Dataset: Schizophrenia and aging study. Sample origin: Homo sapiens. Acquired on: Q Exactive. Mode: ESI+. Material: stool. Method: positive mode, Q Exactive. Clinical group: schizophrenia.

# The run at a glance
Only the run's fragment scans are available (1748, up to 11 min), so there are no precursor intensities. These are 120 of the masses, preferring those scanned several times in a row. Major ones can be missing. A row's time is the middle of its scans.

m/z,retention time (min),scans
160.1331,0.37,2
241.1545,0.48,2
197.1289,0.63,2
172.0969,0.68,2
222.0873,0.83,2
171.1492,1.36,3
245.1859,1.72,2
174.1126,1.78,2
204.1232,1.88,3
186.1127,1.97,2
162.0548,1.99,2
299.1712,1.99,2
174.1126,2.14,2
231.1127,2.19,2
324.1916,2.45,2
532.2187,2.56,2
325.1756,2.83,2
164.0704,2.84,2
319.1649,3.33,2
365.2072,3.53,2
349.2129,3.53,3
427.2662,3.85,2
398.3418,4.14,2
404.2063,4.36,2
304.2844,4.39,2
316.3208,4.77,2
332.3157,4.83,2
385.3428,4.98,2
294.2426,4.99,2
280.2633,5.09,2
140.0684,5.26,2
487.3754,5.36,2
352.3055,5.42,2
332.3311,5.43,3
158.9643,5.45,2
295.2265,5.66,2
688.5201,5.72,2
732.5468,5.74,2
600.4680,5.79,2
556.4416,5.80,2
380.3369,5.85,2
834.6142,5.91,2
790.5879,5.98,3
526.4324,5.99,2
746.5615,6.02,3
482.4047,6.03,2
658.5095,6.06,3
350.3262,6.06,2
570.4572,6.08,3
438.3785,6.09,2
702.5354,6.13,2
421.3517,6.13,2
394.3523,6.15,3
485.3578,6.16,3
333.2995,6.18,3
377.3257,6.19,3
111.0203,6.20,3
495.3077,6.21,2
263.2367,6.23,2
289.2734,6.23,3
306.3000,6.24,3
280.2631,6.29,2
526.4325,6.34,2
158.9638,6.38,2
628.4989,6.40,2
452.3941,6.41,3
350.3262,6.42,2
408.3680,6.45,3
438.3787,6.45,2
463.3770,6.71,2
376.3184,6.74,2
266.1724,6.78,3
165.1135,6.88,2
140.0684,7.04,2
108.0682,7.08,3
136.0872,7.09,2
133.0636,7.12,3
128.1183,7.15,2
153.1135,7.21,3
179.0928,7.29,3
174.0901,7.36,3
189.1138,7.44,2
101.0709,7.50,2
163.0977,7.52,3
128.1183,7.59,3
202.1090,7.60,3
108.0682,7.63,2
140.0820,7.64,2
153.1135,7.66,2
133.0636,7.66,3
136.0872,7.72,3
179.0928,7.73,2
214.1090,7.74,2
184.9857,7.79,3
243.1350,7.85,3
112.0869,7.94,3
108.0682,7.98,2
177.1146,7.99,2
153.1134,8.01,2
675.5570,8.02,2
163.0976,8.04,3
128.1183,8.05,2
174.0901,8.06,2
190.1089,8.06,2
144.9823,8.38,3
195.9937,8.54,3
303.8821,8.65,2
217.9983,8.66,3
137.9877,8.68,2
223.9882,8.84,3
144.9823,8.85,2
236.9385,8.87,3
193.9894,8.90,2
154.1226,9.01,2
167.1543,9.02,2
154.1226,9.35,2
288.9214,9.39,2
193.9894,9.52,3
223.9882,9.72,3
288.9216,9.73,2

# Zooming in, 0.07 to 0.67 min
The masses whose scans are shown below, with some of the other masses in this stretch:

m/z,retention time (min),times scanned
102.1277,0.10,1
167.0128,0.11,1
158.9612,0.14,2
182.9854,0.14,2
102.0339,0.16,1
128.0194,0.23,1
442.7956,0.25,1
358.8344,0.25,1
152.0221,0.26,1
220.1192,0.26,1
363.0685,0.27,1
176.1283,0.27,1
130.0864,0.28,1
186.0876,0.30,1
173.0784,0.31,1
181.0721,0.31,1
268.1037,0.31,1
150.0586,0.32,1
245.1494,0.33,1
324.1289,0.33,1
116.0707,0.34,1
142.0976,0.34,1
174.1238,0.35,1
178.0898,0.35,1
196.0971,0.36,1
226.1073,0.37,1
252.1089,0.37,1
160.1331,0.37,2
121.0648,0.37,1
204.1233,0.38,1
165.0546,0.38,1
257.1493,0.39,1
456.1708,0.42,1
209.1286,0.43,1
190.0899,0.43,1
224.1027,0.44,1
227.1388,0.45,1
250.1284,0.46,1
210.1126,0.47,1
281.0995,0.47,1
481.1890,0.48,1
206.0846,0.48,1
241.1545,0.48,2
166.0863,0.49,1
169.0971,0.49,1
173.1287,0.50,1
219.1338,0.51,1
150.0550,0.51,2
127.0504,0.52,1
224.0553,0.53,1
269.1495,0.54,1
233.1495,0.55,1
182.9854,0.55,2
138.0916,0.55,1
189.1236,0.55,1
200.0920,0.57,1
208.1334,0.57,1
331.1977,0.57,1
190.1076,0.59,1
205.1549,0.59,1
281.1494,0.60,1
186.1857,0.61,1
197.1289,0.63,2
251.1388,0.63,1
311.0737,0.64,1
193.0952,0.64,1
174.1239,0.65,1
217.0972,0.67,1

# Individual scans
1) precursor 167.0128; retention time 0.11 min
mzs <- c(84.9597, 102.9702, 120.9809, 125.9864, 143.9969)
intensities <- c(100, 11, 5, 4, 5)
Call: Likely inorganic or metal-containing ion.

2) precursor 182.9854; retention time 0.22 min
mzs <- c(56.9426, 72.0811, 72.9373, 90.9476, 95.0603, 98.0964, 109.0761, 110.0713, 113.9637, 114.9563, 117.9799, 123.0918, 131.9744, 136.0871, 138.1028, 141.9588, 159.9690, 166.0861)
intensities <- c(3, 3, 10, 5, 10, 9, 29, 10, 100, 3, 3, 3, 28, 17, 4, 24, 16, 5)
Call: Likely inorganic or metal-containing ion.

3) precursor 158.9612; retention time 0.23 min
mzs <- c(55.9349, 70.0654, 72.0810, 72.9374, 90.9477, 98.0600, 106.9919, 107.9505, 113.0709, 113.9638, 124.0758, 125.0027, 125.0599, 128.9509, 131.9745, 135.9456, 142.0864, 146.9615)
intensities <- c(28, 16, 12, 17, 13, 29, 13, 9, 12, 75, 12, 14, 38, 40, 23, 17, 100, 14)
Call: Reads as iron adduct ion (FeC3H5NO3+).

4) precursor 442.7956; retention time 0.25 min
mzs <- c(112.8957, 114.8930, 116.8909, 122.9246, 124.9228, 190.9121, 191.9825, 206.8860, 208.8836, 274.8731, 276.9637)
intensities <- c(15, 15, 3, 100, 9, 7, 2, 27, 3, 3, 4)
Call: Likely inorganic or metal-containing ion.

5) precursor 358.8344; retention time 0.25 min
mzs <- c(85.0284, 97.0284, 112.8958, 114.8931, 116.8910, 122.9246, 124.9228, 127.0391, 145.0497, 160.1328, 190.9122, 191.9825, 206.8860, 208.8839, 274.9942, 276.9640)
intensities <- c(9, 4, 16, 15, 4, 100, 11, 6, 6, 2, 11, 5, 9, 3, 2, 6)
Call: Likely inorganic or metal-containing ion.

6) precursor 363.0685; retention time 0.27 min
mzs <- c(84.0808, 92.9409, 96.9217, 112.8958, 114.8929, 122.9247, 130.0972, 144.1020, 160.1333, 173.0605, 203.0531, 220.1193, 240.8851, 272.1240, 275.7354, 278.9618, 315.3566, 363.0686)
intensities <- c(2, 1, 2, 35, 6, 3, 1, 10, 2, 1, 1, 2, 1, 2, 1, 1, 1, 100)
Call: Composition C12H20KO10+; not identified further. Another ion of the same compound would help confirm this.

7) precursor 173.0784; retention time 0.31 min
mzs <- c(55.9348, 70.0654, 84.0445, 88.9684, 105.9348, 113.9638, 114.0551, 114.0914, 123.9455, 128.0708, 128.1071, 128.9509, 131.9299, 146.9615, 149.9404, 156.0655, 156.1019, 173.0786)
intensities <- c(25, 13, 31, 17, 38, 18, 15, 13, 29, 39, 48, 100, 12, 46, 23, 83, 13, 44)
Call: Likely inorganic or metal-containing ion. A better scan would help confirm this.

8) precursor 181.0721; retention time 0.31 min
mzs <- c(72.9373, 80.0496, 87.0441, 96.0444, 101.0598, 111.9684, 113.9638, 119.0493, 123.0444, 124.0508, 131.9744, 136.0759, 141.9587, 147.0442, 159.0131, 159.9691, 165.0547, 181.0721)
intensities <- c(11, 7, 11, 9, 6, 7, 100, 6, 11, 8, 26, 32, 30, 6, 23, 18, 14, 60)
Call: Composition C7H9N4O2+; not identified further. Some main peaks are unassigned, so the spectrum may be mixed.

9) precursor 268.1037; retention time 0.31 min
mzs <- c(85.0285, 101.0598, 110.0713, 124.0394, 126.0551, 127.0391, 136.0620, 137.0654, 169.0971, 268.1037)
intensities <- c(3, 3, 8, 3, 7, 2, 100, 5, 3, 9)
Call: [M+H]+ of C10H13N5O4, probably Adenosine, Nc1ncnc2c1ncn2C1OC(CO)C(O)C1O.
Possible structures for C10H13N5O4 [M+H]+ (probability): Adenosine, Nc1ncnc2c1ncn2C1OC(CO)C(O)C1O, p=70%; something else, p=30%
Annotated peaks: 268.1037 = C10H14N5O4+ (precursor); 136.0620 = C5H6N5+ protonated adenine; 126.0551 = C6H8NO2+; 110.0713 = C5H8N3+

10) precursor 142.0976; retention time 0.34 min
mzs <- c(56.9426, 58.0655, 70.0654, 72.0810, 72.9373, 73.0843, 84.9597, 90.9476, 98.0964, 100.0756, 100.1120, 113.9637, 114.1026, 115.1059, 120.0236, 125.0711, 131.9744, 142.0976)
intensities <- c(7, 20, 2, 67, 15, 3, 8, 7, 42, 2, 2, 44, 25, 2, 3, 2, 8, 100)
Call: Composition C6H12N3O+; not identified further. A better scan would help confirm this.

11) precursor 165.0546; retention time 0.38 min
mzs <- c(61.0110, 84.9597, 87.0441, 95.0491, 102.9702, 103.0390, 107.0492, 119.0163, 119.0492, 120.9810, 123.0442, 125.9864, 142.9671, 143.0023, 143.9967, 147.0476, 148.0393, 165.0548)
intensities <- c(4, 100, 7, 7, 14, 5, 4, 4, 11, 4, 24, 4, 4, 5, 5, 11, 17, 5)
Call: Composition C9H9O3+; not identified further. Some main peaks are unassigned, so the spectrum may be mixed.

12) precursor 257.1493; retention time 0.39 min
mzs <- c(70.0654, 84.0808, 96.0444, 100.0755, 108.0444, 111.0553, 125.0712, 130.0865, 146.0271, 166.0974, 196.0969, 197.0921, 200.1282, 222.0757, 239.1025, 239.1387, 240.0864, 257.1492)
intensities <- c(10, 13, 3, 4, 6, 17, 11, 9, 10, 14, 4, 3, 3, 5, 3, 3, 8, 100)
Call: Ion formula probably C12H21N2O4+.
Annotated peaks: 257.1492 = C12H21N2O4+ (precursor); 239.1387 = C12H19N2O3+; 200.1282 = C10H18NO3+; 197.0921 = C9H13N2O3+; 196.0969 = C10H14NO3+; 130.0865 = C6H12NO2+; 125.0712 = C6H9N2O+; 111.0553 = C5H7N2O+; 108.0444 = C6H6NO+; 100.0755 = C5H10NO+; 96.0444 = C5H6NO+; 84.0808 = C5H10N+; 70.0654 = C4H8N+

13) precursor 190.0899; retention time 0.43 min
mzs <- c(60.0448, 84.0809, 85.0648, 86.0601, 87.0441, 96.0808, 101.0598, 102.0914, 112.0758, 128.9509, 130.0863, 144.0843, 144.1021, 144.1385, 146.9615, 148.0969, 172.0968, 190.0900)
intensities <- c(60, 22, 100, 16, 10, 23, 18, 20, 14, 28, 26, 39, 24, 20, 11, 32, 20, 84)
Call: Ion formula probably C8H16NO2S+.
Annotated peaks: 190.0900 = C8H16NO2S+ (precursor); 144.1021 = C7H14NO2+; 144.0843 = C7H14NS+; 130.0863 = C6H12NO2+; 112.0758 = C6H10NO+; 102.0914 = C5H12NO+; 101.0598 = C5H9O2+; 96.0808 = C6H10N+; 87.0441 = C4H7O2+; 86.0601 = C4H8NO+; 85.0648 = C5H9O+; 84.0809 = C5H10N+; 60.0448 = C2H6NO+

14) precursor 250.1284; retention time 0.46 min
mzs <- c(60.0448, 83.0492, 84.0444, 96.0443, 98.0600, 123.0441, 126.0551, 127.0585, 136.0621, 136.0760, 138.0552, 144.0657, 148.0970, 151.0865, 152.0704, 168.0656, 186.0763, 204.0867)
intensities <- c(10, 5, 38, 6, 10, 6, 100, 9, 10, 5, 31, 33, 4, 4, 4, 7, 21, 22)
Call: Tentatively CCOC1OC(CO)C(O)C(O)C1NC(C)=O (C10H19NO6, [M+H]+).
Possible structures for C10H19NO6 [M+H]+ (probability): CCOC1OC(CO)C(O)C(O)C1NC(C)=O, p=69%; something else, p=31%
Annotated peaks: 204.0867 = C8H14NO5+; 186.0763 = C8H12NO4+; 168.0656 = C8H10NO3+; 148.0970 = C6H14NO3+; 144.0657 = C6H10NO3+; 138.0552 = C7H8NO2+; 136.0760 = C8H10NO+; 126.0551 = C6H8NO2+; 123.0441 = C7H7O2+; 98.0600 = C5H8NO+; 96.0443 = C5H6NO+; 84.0444 = C4H6NO+; 83.0492 = C5H7O+; 60.0448 = C2H6NO+

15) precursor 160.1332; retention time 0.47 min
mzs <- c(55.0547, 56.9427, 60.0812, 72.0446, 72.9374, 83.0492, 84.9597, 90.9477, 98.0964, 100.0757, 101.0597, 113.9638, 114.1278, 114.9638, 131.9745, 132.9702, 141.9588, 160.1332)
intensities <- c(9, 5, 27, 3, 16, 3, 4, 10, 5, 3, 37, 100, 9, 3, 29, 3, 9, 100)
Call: Composition C8H18NO2+; not identified further.

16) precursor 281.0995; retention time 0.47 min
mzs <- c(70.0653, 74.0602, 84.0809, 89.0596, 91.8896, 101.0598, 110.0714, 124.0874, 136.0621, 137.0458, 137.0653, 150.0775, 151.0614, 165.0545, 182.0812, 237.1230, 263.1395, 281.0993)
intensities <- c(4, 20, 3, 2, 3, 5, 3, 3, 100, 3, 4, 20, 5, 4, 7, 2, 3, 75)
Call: Low-mass fragments fit 150.0775 C6H8N5+, 136.0621 C5H6N5+, 74.0602 C3H8NO+. Tentative formulas, best first: C10H13N6O4+ 0.17. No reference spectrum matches.

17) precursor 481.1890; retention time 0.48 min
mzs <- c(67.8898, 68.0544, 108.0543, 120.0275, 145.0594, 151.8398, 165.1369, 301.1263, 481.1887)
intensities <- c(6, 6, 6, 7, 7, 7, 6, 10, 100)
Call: Composition C18H34NaO13+; not identified further. A better scan would help confirm this.

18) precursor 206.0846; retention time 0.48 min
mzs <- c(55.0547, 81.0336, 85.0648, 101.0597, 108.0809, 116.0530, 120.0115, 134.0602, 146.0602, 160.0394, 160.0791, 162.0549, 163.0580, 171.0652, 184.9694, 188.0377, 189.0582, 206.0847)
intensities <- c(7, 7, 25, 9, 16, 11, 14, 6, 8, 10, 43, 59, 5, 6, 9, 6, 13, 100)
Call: Likely formula C8H15NO3S ([M+H]+, ion C8H16NO3S+). A better scan would help confirm this.
Possible structures for C8H15NO3S [M+H]+ (probability): CC(O)C1NC(C(=O)O)C(C)(C)S1 (in silico), p=8%; CC1(CO)NC(C(=O)O)C(C)(C)S1 (in silico), p=3%; something else, p=89%
Annotated peaks: 206.0847 = C8H16NO3S+ (precursor); 189.0582 = C8H13O3S+; 160.0791 = C7H14NOS+; 134.0602 = C8H8NO+; 120.0115 = C3H6NO2S+; 116.0530 = C5H10NS+; 108.0809 = C7H10N+; 101.0597 = C5H9O2+; 85.0648 = C5H9O+; 81.0336 = C5H5O+; 55.0547 = C4H7+

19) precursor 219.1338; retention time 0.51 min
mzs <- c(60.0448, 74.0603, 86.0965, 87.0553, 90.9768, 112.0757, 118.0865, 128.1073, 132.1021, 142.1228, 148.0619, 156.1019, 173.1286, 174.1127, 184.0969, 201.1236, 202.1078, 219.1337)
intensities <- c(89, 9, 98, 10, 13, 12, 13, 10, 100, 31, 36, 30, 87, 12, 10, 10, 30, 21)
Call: Likely formula C9H18N2O4 ([M+H]+, ion C9H19N2O4+).
Possible structures for C9H18N2O4 [M+H]+ (probability): Ser-Ile, CCC(C)C(NC(=O)C(N)CO)C(=O)O, p=6%; Serylleucine, CC(C)CC(NC(=O)C(N)CO)C(=O)O, p=5%; something else, p=89%
Annotated peaks: 219.1337 = C9H19N2O4+ (precursor); 202.1078 = C9H16NO4+; 201.1236 = C9H17N2O3+; 184.0969 = C9H14NO3+; 174.1127 = C8H16NO3+; 173.1286 = C8H17N2O2+; 156.1019 = C8H14NO2+; 142.1228 = C8H16NO+; 132.1021 = C6H14NO2+; 128.1073 = C7H14NO+; 118.0865 = C5H12NO2+; 112.0757 = C6H10NO+; 87.0553 = C3H7N2O+; 86.0965 = C5H12N+; 74.0603 = C3H8NO+; 60.0448 = C2H6NO+

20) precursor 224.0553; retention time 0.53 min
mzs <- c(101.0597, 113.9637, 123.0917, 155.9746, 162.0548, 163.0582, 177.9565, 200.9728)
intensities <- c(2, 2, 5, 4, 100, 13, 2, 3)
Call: Likely formula C10H9NO5 ([M+H]+, ion C10H10NO5+).
Possible structures for C10H9NO5 [M+H]+ (probability): 2,3-dihydro-3,5-dihydroxy-2-oxo-3-indoleacetic acid, O=C(O)CC1(O)C(=O)Nc2ccc(O)cc21, p=40%; CC1(OC(=O)O)CC2=CC(=O)C(=O)C=C2N1, p=5%; 4,6-dihydroxy-2-oxo-1,3-dihydroquinoline-4-carboxylic acid, O=C1CC(O)(C(=O)O)c2cc(O)ccc2N1, p=4%; something else, p=51%
Annotated peaks: 162.0548 = C9H8NO2+

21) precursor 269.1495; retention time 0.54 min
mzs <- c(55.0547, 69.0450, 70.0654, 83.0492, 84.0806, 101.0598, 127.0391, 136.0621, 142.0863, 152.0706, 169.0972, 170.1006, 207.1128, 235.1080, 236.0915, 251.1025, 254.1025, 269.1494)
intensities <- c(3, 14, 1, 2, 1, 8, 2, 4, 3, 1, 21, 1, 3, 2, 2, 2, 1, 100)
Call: Composition C13H21N2O4+; not identified further. Another ion of the same compound would help confirm this.
Annotated peaks: 269.1494 = C13H21N2O4+ (precursor); 235.1080 = C12H15N2O3+; 207.1128 = C11H15N2O2+; 169.0972 = C8H13N2O2+; 152.0706 = C8H10NO2+; 142.0863 = C7H12NO2+; 127.0391 = C6H7O3+; 101.0598 = C5H9O2+; 84.0806 = C5H10N+; 83.0492 = C5H7O+; 70.0654 = C4H8N+; 69.0450 = C3H5N2+; 55.0547 = C4H7+

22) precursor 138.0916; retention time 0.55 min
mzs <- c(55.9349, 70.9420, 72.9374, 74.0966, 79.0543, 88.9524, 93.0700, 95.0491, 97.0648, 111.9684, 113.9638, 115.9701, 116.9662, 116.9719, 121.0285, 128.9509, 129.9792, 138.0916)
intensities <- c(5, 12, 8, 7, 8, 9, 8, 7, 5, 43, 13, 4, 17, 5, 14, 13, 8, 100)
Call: Composition C8H12NO+; not identified further. A better scan would help confirm this.

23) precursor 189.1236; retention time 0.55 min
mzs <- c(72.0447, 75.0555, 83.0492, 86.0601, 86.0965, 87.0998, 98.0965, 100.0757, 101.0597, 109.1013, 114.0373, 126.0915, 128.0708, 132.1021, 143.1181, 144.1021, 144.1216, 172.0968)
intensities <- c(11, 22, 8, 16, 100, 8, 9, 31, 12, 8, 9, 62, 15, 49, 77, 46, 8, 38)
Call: Likely formula C8H16N2O3 ([M+H]+, ion C8H17N2O3+).
Possible structures for C8H16N2O3 [M+H]+ (probability): Gly-Ile, CCC(C)C(NC(=O)CN)C(=O)O, p=21%; Gly-Leu, CC(C)CC(NC(=O)CN)C(=O)O, p=4%; something else, p=75%
Annotated peaks: 172.0968 = C8H14NO3+; 144.1021 = C7H14NO2+; 143.1181 = C7H15N2O+; 132.1021 = C6H14NO2+; 128.0708 = C6H10NO2+; 126.0915 = C7H12NO+; 101.0597 = C5H9O2+; 100.0757 = C5H10NO+; 98.0965 = C6H12N+; 86.0965 = C5H12N+; 86.0601 = C4H8NO+; 83.0492 = C5H7O+; 75.0555 = C2H7N2O+; 72.0447 = C3H6NO+

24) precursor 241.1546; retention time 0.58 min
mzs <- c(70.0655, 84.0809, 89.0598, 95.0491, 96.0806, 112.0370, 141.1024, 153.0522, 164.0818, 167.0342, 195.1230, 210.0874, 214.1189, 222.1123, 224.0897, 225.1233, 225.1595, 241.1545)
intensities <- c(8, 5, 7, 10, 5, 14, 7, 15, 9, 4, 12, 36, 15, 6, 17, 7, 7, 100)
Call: Ion formula probably C12H21N2O3+. A better scan would help confirm this. Some main peaks are unassigned, so the spectrum may be mixed.

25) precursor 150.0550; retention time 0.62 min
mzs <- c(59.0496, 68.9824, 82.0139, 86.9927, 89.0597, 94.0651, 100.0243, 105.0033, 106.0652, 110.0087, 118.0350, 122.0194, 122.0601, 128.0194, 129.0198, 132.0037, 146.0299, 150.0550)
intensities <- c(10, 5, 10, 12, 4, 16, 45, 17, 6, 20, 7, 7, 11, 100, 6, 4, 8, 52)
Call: Ion formula probably C8H8NO2+. A better scan would help confirm this. Some main peaks are unassigned, so the spectrum may be mixed.

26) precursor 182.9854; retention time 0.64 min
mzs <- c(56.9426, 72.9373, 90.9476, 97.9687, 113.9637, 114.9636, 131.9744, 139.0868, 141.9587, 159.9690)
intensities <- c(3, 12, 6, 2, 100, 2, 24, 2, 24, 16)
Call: Likely inorganic or metal-containing ion.

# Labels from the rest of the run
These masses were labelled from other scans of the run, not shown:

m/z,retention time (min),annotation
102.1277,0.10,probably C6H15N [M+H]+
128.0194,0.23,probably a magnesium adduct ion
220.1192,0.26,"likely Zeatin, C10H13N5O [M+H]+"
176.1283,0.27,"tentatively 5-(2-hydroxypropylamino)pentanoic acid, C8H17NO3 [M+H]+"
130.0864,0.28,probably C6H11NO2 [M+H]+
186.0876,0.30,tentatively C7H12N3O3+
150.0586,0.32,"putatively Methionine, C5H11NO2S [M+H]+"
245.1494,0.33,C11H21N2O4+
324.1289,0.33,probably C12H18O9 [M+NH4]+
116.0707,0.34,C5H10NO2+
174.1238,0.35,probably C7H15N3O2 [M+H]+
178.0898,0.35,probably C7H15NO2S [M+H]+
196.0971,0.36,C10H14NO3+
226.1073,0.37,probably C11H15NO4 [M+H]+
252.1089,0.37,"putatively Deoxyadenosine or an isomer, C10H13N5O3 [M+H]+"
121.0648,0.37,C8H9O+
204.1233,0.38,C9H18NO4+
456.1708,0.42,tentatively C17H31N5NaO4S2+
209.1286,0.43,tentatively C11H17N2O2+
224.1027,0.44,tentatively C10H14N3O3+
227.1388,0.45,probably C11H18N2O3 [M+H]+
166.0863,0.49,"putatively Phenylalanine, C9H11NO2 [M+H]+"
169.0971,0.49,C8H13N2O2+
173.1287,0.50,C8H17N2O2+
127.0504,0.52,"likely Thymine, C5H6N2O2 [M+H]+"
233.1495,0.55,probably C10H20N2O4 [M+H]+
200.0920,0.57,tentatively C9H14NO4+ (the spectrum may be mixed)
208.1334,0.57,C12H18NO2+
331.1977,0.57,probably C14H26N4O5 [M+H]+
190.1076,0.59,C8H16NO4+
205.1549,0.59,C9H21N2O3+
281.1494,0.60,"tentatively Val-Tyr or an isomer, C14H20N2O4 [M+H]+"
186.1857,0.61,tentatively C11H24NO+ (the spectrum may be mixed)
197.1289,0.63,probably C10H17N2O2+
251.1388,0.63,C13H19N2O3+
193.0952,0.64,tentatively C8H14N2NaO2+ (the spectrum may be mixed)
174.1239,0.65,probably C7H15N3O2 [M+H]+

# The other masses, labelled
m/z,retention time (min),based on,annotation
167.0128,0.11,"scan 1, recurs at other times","probably an inorganic or metal-containing ion (perhaps background, or a peak's tail)"
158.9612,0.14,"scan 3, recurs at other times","probably an iron adduct ion (perhaps background, or a peak's tail)"
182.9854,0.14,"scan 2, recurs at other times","probably an inorganic or metal-containing ion (perhaps background, or a peak's tail)"
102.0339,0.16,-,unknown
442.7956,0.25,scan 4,probably an inorganic or metal-containing ion
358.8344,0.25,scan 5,probably an inorganic or metal-containing ion
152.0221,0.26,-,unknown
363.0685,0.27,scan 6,probably C12H20KO10+
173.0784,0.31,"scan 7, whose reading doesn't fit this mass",unknown
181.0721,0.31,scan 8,probably C7H9N4O2+ (the spectrum may be mixed)
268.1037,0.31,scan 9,"likely Adenosine, C10H13N5O4 [M+H]+"
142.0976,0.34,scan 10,probably C6H12N3O+
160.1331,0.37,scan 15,probably C8H18NO2+
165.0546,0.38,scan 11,probably C9H9O3+ (the spectrum may be mixed)
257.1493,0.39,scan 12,tentatively C12H21N2O4+
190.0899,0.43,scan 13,tentatively C8H16NO2S+
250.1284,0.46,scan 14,"tentatively CCOC1OC(CO)C(O)C(O)C1NC(C)=O, C10H19NO6 [M+H]+"
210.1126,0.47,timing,probably [M+H-NH3]+ of the molecule that gives 227.1388 (C11H18N2O3)
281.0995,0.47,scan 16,unknown
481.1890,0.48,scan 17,probably C18H34NaO13+
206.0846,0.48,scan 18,probably C8H15NO3S [M+H]+
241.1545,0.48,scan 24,tentatively C12H21N2O3+ (the spectrum may be mixed)
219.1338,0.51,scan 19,probably C9H18N2O4 [M+H]+
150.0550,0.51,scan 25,tentatively C8H8NO2+ (the spectrum may be mixed)
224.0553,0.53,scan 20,probably C10H9NO5 [M+H]+
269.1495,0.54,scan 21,probably C13H21N2O4+
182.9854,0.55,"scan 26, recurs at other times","probably an inorganic or metal-containing ion (perhaps background, or a peak's tail)"
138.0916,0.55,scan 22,probably C8H12NO+
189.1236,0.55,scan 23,probably C8H16N2O3 [M+H]+
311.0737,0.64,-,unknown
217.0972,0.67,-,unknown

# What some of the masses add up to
- At 0.45 min, 2 masses probably come from one molecule, C11H18N2O3: 227.1388 [M+H]+ and 210.1126 [M+H-NH3]+.